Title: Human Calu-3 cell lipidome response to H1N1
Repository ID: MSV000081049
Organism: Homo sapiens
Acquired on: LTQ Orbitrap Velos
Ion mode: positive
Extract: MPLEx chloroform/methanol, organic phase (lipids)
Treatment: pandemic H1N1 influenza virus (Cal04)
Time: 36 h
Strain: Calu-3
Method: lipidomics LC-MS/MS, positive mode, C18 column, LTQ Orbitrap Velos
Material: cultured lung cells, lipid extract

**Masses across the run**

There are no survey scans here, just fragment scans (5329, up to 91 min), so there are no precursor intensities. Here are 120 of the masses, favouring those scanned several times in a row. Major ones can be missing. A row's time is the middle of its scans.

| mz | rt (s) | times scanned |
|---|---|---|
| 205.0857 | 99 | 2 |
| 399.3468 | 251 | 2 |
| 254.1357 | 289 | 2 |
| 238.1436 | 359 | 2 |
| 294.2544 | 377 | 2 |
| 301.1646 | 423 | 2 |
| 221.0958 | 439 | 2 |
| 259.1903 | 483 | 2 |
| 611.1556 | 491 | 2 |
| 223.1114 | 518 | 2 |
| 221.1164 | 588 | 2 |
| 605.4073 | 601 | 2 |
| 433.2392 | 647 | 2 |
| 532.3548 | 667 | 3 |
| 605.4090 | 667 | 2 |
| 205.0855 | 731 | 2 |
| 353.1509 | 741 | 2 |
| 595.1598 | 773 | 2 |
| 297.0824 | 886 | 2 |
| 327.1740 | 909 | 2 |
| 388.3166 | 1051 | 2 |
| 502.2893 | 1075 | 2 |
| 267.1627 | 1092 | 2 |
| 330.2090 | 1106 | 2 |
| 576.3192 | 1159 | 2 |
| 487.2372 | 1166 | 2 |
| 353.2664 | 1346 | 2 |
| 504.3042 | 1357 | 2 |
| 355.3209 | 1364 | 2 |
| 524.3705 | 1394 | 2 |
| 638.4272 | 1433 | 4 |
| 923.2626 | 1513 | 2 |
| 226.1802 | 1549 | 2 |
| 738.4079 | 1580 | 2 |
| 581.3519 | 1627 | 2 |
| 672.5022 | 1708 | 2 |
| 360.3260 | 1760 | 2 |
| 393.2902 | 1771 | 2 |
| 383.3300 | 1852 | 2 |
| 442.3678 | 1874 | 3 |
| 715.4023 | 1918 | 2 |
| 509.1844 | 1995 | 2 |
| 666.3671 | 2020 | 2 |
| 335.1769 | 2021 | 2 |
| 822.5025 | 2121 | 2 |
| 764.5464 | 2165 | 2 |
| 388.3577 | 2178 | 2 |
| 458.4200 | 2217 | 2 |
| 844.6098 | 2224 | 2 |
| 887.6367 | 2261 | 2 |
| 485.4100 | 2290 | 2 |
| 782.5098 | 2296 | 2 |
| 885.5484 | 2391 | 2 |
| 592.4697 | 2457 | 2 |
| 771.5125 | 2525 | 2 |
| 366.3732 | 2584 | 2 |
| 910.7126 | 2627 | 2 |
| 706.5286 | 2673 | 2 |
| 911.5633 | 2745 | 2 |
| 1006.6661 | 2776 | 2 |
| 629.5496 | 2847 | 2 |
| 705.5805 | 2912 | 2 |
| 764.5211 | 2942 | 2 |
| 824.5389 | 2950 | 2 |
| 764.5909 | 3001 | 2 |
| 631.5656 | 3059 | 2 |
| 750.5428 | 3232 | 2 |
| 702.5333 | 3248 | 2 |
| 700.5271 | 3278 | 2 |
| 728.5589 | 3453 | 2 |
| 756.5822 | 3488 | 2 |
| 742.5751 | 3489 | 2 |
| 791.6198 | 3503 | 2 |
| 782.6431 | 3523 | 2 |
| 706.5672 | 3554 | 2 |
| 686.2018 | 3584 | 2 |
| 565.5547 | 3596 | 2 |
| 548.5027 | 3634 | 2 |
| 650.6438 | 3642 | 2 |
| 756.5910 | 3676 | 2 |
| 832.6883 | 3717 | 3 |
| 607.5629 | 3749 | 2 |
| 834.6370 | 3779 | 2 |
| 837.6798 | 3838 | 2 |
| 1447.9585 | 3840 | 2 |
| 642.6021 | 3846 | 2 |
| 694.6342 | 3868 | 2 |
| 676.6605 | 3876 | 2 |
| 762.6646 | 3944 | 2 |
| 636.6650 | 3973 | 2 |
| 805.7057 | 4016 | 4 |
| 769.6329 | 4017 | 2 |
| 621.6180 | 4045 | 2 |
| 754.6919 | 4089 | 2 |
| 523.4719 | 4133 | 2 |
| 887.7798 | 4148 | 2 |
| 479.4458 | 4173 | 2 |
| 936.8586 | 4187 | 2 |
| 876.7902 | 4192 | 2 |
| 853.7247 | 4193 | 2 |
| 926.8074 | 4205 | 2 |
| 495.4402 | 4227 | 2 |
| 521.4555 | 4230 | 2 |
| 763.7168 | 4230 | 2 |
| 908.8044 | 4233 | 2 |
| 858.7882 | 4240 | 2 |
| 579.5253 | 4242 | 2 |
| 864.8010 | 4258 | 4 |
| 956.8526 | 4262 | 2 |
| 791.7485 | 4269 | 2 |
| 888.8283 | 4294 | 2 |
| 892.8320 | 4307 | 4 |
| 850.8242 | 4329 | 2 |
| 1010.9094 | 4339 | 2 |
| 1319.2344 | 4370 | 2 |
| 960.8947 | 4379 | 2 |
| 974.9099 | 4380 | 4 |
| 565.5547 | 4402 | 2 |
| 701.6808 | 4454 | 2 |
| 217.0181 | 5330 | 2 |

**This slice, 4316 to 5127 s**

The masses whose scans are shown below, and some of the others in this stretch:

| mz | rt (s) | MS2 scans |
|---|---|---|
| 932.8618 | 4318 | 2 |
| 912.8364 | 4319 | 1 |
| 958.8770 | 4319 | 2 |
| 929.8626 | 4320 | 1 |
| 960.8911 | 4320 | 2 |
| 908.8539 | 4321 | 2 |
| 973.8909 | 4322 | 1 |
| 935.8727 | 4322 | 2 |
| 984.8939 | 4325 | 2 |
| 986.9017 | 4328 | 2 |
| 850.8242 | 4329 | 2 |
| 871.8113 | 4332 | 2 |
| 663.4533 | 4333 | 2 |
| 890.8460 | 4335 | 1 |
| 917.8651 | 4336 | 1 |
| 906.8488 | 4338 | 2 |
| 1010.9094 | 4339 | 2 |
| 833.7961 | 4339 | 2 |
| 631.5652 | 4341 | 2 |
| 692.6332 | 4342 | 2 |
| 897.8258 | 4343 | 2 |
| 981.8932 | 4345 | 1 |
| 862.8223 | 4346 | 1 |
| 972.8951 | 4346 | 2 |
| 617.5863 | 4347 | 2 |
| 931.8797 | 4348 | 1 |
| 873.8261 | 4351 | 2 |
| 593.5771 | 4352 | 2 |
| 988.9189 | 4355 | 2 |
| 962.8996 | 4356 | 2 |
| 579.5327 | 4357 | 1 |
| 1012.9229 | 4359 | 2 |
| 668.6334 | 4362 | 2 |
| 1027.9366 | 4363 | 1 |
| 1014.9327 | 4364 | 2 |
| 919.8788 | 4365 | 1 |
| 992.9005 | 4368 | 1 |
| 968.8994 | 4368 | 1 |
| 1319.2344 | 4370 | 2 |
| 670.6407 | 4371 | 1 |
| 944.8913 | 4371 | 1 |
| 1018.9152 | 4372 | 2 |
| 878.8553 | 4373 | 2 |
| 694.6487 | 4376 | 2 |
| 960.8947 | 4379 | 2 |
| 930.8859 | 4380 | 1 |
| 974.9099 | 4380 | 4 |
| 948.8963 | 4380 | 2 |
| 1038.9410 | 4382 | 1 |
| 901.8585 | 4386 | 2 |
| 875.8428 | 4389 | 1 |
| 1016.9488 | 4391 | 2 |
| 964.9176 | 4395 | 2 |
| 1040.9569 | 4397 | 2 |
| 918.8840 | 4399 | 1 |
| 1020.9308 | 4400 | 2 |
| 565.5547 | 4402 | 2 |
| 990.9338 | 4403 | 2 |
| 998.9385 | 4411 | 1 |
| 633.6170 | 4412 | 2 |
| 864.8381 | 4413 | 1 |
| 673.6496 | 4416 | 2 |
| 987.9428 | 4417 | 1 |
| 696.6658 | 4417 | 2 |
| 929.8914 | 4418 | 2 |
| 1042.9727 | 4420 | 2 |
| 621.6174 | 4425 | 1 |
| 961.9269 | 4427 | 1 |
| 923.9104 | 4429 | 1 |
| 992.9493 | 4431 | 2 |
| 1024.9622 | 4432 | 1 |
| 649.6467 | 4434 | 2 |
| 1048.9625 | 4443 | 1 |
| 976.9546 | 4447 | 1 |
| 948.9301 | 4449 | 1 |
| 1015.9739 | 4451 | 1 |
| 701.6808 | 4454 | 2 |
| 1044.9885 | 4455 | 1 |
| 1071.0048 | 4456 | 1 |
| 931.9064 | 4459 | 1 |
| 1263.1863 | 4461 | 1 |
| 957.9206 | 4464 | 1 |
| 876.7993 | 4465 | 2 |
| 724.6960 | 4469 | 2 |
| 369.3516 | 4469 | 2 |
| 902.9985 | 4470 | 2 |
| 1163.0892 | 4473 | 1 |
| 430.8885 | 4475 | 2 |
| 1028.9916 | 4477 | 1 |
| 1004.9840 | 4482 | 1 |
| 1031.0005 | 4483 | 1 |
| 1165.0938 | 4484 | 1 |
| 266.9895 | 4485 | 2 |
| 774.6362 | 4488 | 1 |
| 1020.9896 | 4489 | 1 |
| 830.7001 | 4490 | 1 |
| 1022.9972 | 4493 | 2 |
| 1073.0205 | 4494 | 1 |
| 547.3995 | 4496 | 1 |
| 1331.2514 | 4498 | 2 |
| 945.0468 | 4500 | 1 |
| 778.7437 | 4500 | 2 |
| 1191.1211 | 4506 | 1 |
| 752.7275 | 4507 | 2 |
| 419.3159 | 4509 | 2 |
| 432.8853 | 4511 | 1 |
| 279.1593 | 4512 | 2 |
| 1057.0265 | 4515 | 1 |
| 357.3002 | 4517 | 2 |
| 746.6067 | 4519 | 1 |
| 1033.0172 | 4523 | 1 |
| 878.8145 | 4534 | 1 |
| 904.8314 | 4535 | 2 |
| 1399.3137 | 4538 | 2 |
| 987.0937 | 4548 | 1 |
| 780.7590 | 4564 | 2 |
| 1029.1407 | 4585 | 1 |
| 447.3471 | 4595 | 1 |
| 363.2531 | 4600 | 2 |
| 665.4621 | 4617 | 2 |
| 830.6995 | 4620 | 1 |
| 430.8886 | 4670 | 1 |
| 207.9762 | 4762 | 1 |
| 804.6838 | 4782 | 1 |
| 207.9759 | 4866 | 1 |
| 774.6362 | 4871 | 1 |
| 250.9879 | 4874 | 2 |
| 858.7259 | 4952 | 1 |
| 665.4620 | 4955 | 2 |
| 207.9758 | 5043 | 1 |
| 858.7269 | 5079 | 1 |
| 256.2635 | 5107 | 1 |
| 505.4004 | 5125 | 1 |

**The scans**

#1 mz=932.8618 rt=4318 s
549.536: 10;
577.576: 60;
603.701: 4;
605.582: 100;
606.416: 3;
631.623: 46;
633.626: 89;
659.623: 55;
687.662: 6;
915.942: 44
Tentative composition C59H114NO6+.

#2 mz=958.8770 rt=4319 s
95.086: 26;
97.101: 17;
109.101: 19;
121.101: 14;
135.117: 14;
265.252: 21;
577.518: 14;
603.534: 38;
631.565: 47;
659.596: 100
Lipid: TG 58:3 (C61H112O6, [M+NH4]+).
Assigned peaks: 95.086 C7H11+; 97.101 C7H13+; 109.101 C8H13+; 121.101 C9H13+; 135.117 C10H15+; 265.252 C18H33O+; 577.518 C37H69O4+; 603.534 C39H71O4+; 631.565 C41H75O4+; 659.596 C43H79O4+

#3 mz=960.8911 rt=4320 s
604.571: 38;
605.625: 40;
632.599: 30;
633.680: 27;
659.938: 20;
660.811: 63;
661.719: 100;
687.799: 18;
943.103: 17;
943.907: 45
Tentative composition C61H116NO6+. What was isolated is the M+2 isotope of that ion.

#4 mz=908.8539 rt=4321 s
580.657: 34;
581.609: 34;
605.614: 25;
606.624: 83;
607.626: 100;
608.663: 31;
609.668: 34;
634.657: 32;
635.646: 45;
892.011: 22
Tentative composition C57H112NO6+. What was isolated is the M+2 isotope of that ion.

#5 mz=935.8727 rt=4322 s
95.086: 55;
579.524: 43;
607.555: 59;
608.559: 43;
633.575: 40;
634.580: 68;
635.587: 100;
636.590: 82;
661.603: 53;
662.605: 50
Small ions: 95.086 C7H11+. Formula: undetermined. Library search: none. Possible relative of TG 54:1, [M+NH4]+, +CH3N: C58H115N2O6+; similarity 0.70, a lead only.

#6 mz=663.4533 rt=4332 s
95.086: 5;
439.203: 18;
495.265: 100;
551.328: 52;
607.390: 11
Putatively Tris(2,4-di-tert-butylphenyl)phosphate (C42H63O4P, [M+H]+): CC(C)(C)c1ccc(OP(=O)(Oc2ccc(C(C)(C)C)cc2C(C)(C)C)Oc2ccc(C(C)(C)C)cc2C(C)(C)C)c(C(C)(C)C)c1.
Assigned peaks: 439.203 C26H32O4P+; 495.265 C30H40O4P+; 551.328 C34H48O4P+; 607.390 C38H56O4P+ loss of C4H8

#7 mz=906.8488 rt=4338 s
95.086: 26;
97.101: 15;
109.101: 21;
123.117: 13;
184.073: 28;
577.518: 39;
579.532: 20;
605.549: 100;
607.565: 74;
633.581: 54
triacylglycerol; TG 54:1; C57H108O6; [M+NH4]+.
Assigned peaks: 95.086 C7H11+; 97.101 C7H13+; 109.101 C8H13+; 123.117 C9H15+; 577.518 C37H69O4+; 579.532 C37H71O4+; 605.549 C39H73O4+; 607.565 C39H75O4+; 633.581 C41H77O4+

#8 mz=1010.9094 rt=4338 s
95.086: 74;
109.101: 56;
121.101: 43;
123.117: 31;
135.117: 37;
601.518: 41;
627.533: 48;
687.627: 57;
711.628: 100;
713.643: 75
Level 3: TG 62:5 | C65H116O6 | [M+NH4]+.
Assigned peaks: 95.086 C7H11+; 109.101 C8H13+; 121.101 C9H13+; 123.117 C9H15+; 135.117 C10H15+; 601.518 C39H69O4+; 627.533 C41H71O4+; 687.627 C45H83O4+; 711.628 C47H83O4+; 713.643 C47H85O4+

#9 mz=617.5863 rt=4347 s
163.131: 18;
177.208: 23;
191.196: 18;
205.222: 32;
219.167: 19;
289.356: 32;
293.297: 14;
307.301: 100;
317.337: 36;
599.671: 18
Tentative composition C41H77O3+.

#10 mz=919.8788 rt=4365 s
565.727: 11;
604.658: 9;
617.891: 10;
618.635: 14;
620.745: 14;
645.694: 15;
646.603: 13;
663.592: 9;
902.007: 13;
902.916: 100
Tentative composition C58H115N2O5+. Another ion of the same compound would help confirm this.

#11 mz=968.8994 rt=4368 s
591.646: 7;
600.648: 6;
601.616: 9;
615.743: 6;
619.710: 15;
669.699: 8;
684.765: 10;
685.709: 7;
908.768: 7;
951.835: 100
Tentative composition C63H118NO5+. Another ion of the same compound would help confirm this.

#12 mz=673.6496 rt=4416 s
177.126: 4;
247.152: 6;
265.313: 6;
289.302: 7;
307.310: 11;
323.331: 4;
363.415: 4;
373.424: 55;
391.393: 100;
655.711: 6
Tentative composition C45H85O3+.
Assigned peaks: 323.331 C22H43O+; 391.393 C27H51O+

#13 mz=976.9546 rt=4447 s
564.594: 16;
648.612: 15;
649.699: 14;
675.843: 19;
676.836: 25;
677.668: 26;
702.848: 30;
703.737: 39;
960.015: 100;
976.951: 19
Tentative composition C63H124NO5+. What was isolated is the M+2 isotope of that ion.

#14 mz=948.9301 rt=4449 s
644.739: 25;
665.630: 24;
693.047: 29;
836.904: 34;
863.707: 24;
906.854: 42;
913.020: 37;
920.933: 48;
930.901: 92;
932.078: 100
Tentative composition C61H122NO5+. This scan alone may not settle the call.

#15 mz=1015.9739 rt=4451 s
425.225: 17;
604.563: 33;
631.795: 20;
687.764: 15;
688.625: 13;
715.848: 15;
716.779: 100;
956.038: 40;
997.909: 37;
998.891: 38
Tentative composition C65H127N2O5+. Another ion of the same compound would help confirm this.

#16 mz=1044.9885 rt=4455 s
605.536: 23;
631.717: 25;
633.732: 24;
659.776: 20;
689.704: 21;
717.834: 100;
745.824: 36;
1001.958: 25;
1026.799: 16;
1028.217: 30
Tentative composition C67H130NO6+.

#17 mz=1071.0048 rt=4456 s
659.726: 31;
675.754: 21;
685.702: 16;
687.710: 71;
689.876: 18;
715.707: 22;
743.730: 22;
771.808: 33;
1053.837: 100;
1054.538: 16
Tentative composition C69H132NO6+.

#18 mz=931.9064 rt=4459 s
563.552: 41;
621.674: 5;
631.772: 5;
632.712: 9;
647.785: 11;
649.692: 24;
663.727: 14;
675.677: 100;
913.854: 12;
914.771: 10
Tentative composition C61H119O5+. Another ion of the same compound would help confirm this. Some main peaks are unassigned, so the spectrum may be mixed.

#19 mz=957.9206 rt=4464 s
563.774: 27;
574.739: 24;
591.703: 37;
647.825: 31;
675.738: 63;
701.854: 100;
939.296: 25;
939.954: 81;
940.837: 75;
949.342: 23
Tentative composition C63H121O5+. This scan alone may not settle the call.

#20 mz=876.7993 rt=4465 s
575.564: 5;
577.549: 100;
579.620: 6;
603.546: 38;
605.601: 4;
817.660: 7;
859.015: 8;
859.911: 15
Composition C55H106NO6+; not identified further. This scan alone may not settle the call. Some main peaks are unassigned, so the spectrum may be mixed.

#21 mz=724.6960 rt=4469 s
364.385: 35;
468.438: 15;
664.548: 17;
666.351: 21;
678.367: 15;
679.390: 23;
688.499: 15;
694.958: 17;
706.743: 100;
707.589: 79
Tentative composition C49H90NO2+. This scan alone may not settle the call.

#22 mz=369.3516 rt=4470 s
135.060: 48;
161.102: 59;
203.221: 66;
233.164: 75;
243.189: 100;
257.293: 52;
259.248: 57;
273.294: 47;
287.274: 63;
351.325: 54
Composition C27H45+; not identified further. This scan alone may not settle the call. Some main peaks are unassigned, so the spectrum may be mixed.

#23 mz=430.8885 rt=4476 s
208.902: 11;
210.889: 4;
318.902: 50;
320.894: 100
Likely inorganic or metal-containing ion. This scan alone may not settle the call.

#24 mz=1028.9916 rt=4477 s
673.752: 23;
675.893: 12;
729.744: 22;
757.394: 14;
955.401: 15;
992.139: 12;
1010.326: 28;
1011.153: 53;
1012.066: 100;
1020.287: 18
Tentative composition C67H130NO5+. This scan alone may not settle the call.

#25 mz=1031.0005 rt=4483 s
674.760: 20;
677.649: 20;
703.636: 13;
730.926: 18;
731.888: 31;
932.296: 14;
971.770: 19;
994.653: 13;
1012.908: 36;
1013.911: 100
Tentative composition C67H130NO5+. What was isolated is the M+2 isotope of that ion.

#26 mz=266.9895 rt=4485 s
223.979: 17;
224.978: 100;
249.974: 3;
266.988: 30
Likely inorganic or metal-containing ion.

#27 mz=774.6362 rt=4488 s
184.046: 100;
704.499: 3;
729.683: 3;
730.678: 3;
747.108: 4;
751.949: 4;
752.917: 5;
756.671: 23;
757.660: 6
Tentative composition C44H89NO7P+.

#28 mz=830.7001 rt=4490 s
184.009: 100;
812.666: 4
Tentative composition C48H97NO7P+. This scan alone may not settle the call. Some main peaks are unassigned, so the spectrum may be mixed.

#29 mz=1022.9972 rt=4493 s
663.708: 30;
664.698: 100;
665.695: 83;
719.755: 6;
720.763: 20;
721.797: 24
Composition C65H130NO6+; not identified further. What was isolated is the M+2 isotope of that ion.

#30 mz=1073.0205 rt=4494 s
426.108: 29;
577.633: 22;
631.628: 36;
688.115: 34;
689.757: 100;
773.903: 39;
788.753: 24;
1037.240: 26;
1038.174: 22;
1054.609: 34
Tentative composition C69H134NO6+.

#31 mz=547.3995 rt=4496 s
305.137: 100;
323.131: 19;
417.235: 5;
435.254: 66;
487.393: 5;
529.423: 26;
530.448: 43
Tentative composition C33H55O6+. Some main peaks are unassigned, so the spectrum may be mixed.

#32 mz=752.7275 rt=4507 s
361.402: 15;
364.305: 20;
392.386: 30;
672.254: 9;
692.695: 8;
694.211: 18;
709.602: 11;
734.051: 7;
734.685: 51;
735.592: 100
Tentative composition C51H94NO2+.

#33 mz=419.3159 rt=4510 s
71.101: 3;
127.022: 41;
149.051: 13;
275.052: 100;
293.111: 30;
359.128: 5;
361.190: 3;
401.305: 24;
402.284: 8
Composition C26H43O4+; not identified further. This scan alone may not settle the call. Some main peaks are unassigned, so the spectrum may be mixed.

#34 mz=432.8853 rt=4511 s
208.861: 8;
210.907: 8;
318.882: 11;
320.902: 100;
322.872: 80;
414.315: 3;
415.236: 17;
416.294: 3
Likely inorganic or metal-containing ion. This scan alone may not settle the call.

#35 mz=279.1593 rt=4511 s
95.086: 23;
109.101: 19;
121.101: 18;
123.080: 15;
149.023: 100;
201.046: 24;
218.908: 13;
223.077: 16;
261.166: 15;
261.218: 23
Ion C16H23O4+, likely [M+H]+ of C16H22O4; structure open. This scan alone may not settle the call.
Assigned peaks: 95.086 C7H11+; 109.101 C8H13+; 121.101 C9H13+; 123.080 C8H11O+; 149.023 C8H5O3+

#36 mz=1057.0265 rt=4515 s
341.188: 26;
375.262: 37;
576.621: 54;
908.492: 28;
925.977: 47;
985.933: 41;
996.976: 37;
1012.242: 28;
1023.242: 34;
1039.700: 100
Tentative composition C69H134NO5+. This scan alone may not settle the call.

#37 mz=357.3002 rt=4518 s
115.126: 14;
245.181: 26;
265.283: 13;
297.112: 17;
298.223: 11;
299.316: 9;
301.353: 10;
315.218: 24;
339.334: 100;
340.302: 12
Composition C21H41O4+; not identified further. This scan alone may not settle the call. Some main peaks are unassigned, so the spectrum may be mixed.

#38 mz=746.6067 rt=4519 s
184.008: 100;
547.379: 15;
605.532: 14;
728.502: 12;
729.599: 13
Ranked ion formulas (unconfirmed): C42H85NO7P+ 0.46. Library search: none.

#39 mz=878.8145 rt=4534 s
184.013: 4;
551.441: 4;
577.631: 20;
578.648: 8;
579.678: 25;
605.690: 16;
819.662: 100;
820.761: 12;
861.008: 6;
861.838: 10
Tentative composition C55H108NO6+. Some main peaks are unassigned, so the spectrum may be mixed.

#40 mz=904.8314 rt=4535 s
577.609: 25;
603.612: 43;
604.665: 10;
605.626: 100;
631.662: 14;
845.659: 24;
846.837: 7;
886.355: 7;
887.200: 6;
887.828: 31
Tentative composition C57H110NO6+.

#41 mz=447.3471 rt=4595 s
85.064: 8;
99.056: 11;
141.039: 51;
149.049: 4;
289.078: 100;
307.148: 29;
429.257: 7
Tentative composition C28H47O4+. Some main peaks are unassigned, so the spectrum may be mixed.

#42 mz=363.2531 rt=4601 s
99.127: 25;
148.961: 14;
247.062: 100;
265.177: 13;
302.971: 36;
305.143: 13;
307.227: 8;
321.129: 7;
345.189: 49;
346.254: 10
Tentative composition C22H35O4+. Some main peaks are unassigned, so the spectrum may be mixed.

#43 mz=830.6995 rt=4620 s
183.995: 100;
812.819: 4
Tentative composition C48H97NO7P+.

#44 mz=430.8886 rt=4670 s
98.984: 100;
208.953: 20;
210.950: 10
Likely inorganic or metal-containing ion.

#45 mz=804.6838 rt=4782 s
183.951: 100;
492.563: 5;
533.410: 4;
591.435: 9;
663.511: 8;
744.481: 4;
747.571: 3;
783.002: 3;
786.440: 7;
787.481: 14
Tentative composition C46H95NO7P+. This scan alone may not settle the call. Some main peaks are unassigned, so the spectrum may be mixed.

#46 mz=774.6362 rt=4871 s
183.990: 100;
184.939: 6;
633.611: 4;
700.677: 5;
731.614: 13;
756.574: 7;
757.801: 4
Tentative composition C44H89NO7P+. Some main peaks are unassigned, so the spectrum may be mixed.

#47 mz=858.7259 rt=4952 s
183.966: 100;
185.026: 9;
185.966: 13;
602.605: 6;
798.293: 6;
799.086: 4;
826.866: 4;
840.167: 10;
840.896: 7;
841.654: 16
Tentative composition C50H101NO7P+. Another ion of the same compound would help confirm this.

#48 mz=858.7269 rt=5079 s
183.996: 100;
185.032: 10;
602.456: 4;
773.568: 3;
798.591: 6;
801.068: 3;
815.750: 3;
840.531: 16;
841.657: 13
Tentative composition C50H101NO7P+. Another ion of the same compound would help confirm this.

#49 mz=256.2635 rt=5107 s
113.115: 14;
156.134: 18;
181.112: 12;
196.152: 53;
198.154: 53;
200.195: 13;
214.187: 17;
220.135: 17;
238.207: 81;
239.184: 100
Tentative composition C16H34NO+. Some main peaks are unassigned, so the spectrum may be mixed.

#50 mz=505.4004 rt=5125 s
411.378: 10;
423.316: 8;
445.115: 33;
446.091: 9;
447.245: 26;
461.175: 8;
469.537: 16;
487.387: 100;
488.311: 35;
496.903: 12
Tentative composition C30H53N2O4+.

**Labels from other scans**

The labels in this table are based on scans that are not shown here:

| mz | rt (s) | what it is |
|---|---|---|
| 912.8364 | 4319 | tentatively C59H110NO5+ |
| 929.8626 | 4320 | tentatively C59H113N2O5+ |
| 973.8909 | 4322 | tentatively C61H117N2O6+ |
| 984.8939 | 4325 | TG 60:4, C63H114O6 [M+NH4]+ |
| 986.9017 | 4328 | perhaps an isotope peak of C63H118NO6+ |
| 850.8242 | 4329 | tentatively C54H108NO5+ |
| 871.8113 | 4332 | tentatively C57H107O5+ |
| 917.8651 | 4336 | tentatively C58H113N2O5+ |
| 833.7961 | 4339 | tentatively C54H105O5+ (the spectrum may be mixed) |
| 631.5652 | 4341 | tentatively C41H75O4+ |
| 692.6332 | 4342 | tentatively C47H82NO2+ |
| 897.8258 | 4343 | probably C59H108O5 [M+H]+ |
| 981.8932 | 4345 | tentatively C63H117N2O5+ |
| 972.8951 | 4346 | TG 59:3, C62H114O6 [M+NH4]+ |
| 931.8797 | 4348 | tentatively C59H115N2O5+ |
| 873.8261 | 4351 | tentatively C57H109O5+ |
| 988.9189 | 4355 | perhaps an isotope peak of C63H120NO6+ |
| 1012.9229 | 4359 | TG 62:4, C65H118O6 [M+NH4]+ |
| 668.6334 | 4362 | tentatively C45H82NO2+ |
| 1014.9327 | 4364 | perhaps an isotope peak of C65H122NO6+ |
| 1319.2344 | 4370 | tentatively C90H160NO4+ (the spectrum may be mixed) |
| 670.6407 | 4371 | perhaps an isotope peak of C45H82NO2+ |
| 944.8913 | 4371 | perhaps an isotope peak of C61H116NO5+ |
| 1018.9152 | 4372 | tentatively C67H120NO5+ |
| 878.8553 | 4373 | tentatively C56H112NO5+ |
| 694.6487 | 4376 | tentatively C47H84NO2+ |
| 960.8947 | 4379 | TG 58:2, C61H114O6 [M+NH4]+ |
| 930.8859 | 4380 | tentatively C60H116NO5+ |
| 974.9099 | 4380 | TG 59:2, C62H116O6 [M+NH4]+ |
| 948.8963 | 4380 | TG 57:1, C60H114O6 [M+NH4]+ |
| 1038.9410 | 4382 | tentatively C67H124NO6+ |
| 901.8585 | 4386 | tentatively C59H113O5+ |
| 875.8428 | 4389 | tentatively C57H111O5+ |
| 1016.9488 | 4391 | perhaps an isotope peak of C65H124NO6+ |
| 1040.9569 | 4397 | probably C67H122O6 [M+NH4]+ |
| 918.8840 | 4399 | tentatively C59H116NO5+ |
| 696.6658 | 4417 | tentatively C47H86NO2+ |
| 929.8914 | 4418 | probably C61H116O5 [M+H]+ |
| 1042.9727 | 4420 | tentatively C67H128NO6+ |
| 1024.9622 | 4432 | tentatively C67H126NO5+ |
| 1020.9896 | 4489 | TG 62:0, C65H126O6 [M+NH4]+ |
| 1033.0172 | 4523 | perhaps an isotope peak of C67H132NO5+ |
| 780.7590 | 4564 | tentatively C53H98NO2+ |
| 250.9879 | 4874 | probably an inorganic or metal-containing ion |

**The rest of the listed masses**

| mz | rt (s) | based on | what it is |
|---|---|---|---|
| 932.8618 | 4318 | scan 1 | tentatively C59H114NO6+ |
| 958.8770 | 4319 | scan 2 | TG 58:3, C61H112O6 [M+NH4]+ |
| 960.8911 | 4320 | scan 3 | perhaps an isotope peak of C61H116NO6+ |
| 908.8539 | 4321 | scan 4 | perhaps an isotope peak of C57H112NO6+ |
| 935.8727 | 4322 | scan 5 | unknown |
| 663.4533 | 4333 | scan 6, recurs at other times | putatively Tris(2,4-di-tert-butylphenyl)phosphate, C42H63O4P [M+H]+, usually a lab contaminant (perhaps background, or a peak's tail) |
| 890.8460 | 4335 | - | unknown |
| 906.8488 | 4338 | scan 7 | TG 54:1, C57H108O6 [M+NH4]+ |
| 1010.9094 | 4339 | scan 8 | TG 62:5, C65H116O6 [M+NH4]+ |
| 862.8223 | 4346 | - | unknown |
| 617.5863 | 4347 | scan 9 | tentatively C41H77O3+ |
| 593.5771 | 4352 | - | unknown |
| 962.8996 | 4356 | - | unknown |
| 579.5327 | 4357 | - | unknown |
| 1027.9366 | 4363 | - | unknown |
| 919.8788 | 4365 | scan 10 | tentatively C58H115N2O5+ |
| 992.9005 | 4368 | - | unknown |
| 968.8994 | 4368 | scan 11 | tentatively C63H118NO5+ |
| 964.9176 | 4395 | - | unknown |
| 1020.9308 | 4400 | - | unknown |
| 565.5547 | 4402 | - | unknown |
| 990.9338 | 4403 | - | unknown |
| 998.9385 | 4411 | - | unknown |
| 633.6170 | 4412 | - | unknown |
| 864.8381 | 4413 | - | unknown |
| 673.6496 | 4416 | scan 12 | tentatively C45H85O3+ |
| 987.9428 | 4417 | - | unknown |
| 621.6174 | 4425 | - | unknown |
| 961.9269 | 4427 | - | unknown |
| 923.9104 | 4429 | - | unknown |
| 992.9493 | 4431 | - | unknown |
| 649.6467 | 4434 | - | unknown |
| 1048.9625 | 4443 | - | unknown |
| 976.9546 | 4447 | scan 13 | perhaps an isotope peak of C63H124NO5+ |
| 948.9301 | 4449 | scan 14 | tentatively C61H122NO5+ |
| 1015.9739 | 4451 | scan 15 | tentatively C65H127N2O5+ |
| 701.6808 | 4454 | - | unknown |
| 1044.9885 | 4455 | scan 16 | tentatively C67H130NO6+ |
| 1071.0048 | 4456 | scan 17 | tentatively C69H132NO6+ |
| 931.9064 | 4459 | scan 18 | tentatively C61H119O5+ (the spectrum may be mixed) |
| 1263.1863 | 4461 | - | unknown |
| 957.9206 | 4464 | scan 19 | tentatively C63H121O5+ |
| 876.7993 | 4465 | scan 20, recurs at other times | probably C55H106NO6+ (the spectrum may be mixed) (perhaps background, or a peak's tail) |
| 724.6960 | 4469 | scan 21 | tentatively C49H90NO2+ |
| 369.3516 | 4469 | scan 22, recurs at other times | probably C27H45+ (the spectrum may be mixed) (perhaps background, or a peak's tail) |
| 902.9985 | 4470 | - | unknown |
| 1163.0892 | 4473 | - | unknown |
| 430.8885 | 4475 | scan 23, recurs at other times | probably an inorganic or metal-containing ion (perhaps background, or a peak's tail) |
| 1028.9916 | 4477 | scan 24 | tentatively C67H130NO5+ |
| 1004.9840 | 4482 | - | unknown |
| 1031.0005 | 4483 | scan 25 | perhaps an isotope peak of C67H130NO5+ |
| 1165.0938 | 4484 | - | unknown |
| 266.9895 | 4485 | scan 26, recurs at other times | probably an inorganic or metal-containing ion (perhaps background, or a peak's tail) |
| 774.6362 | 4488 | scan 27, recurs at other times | tentatively C44H89NO7P+ (perhaps background, or a peak's tail) |
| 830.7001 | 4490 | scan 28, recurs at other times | tentatively C48H97NO7P+ (the spectrum may be mixed) (perhaps background, or a peak's tail) |
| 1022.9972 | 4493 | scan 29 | perhaps an isotope peak of C65H130NO6+ |
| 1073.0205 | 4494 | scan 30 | tentatively C69H134NO6+ |
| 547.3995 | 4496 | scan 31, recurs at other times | tentatively C33H55O6+ (the spectrum may be mixed) (perhaps background, or a peak's tail) |
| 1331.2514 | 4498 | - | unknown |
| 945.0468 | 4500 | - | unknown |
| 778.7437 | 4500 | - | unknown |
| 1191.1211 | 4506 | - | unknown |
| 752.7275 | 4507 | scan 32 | tentatively C51H94NO2+ |
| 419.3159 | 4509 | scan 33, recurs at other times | probably C26H43O4+ (the spectrum may be mixed) (perhaps background, or a peak's tail) |
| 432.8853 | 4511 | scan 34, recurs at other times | probably an inorganic or metal-containing ion (perhaps background, or a peak's tail) |
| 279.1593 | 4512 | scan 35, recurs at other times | probably C16H22O4 [M+H]+ (perhaps background, or a peak's tail) |
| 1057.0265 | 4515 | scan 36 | tentatively C69H134NO5+ |
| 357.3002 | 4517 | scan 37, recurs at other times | probably C21H41O4+ (the spectrum may be mixed) (perhaps background, or a peak's tail) |
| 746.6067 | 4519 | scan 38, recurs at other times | unknown (perhaps background, or a peak's tail) |
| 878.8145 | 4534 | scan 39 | tentatively C55H108NO6+ (the spectrum may be mixed) |
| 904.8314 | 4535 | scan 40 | tentatively C57H110NO6+ |
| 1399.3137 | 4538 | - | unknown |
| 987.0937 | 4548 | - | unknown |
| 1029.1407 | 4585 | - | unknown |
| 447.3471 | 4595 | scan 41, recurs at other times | tentatively C28H47O4+ (the spectrum may be mixed) (perhaps background, or a peak's tail) |
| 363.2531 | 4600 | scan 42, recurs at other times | tentatively C22H35O4+ (the spectrum may be mixed) (perhaps background, or a peak's tail) |
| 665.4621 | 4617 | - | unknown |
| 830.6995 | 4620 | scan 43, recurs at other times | tentatively C48H97NO7P+ (perhaps background, or a peak's tail) |
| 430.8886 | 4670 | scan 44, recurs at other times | probably an inorganic or metal-containing ion (perhaps background, or a peak's tail) |
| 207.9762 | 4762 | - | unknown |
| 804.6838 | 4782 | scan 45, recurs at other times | tentatively C46H95NO7P+ (the spectrum may be mixed) (perhaps background, or a peak's tail) |
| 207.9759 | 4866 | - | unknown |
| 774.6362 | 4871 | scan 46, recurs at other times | tentatively C44H89NO7P+ (the spectrum may be mixed) (perhaps background, or a peak's tail) |
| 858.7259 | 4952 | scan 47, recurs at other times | tentatively C50H101NO7P+ (perhaps background, or a peak's tail) |
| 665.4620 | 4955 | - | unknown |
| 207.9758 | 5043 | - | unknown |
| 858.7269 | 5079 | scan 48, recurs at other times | tentatively C50H101NO7P+ (perhaps background, or a peak's tail) |
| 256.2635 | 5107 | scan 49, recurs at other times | tentatively C16H34NO+ (the spectrum may be mixed) (perhaps background, or a peak's tail) |
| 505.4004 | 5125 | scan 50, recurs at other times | tentatively C30H53N2O4+ (perhaps background, or a peak's tail) |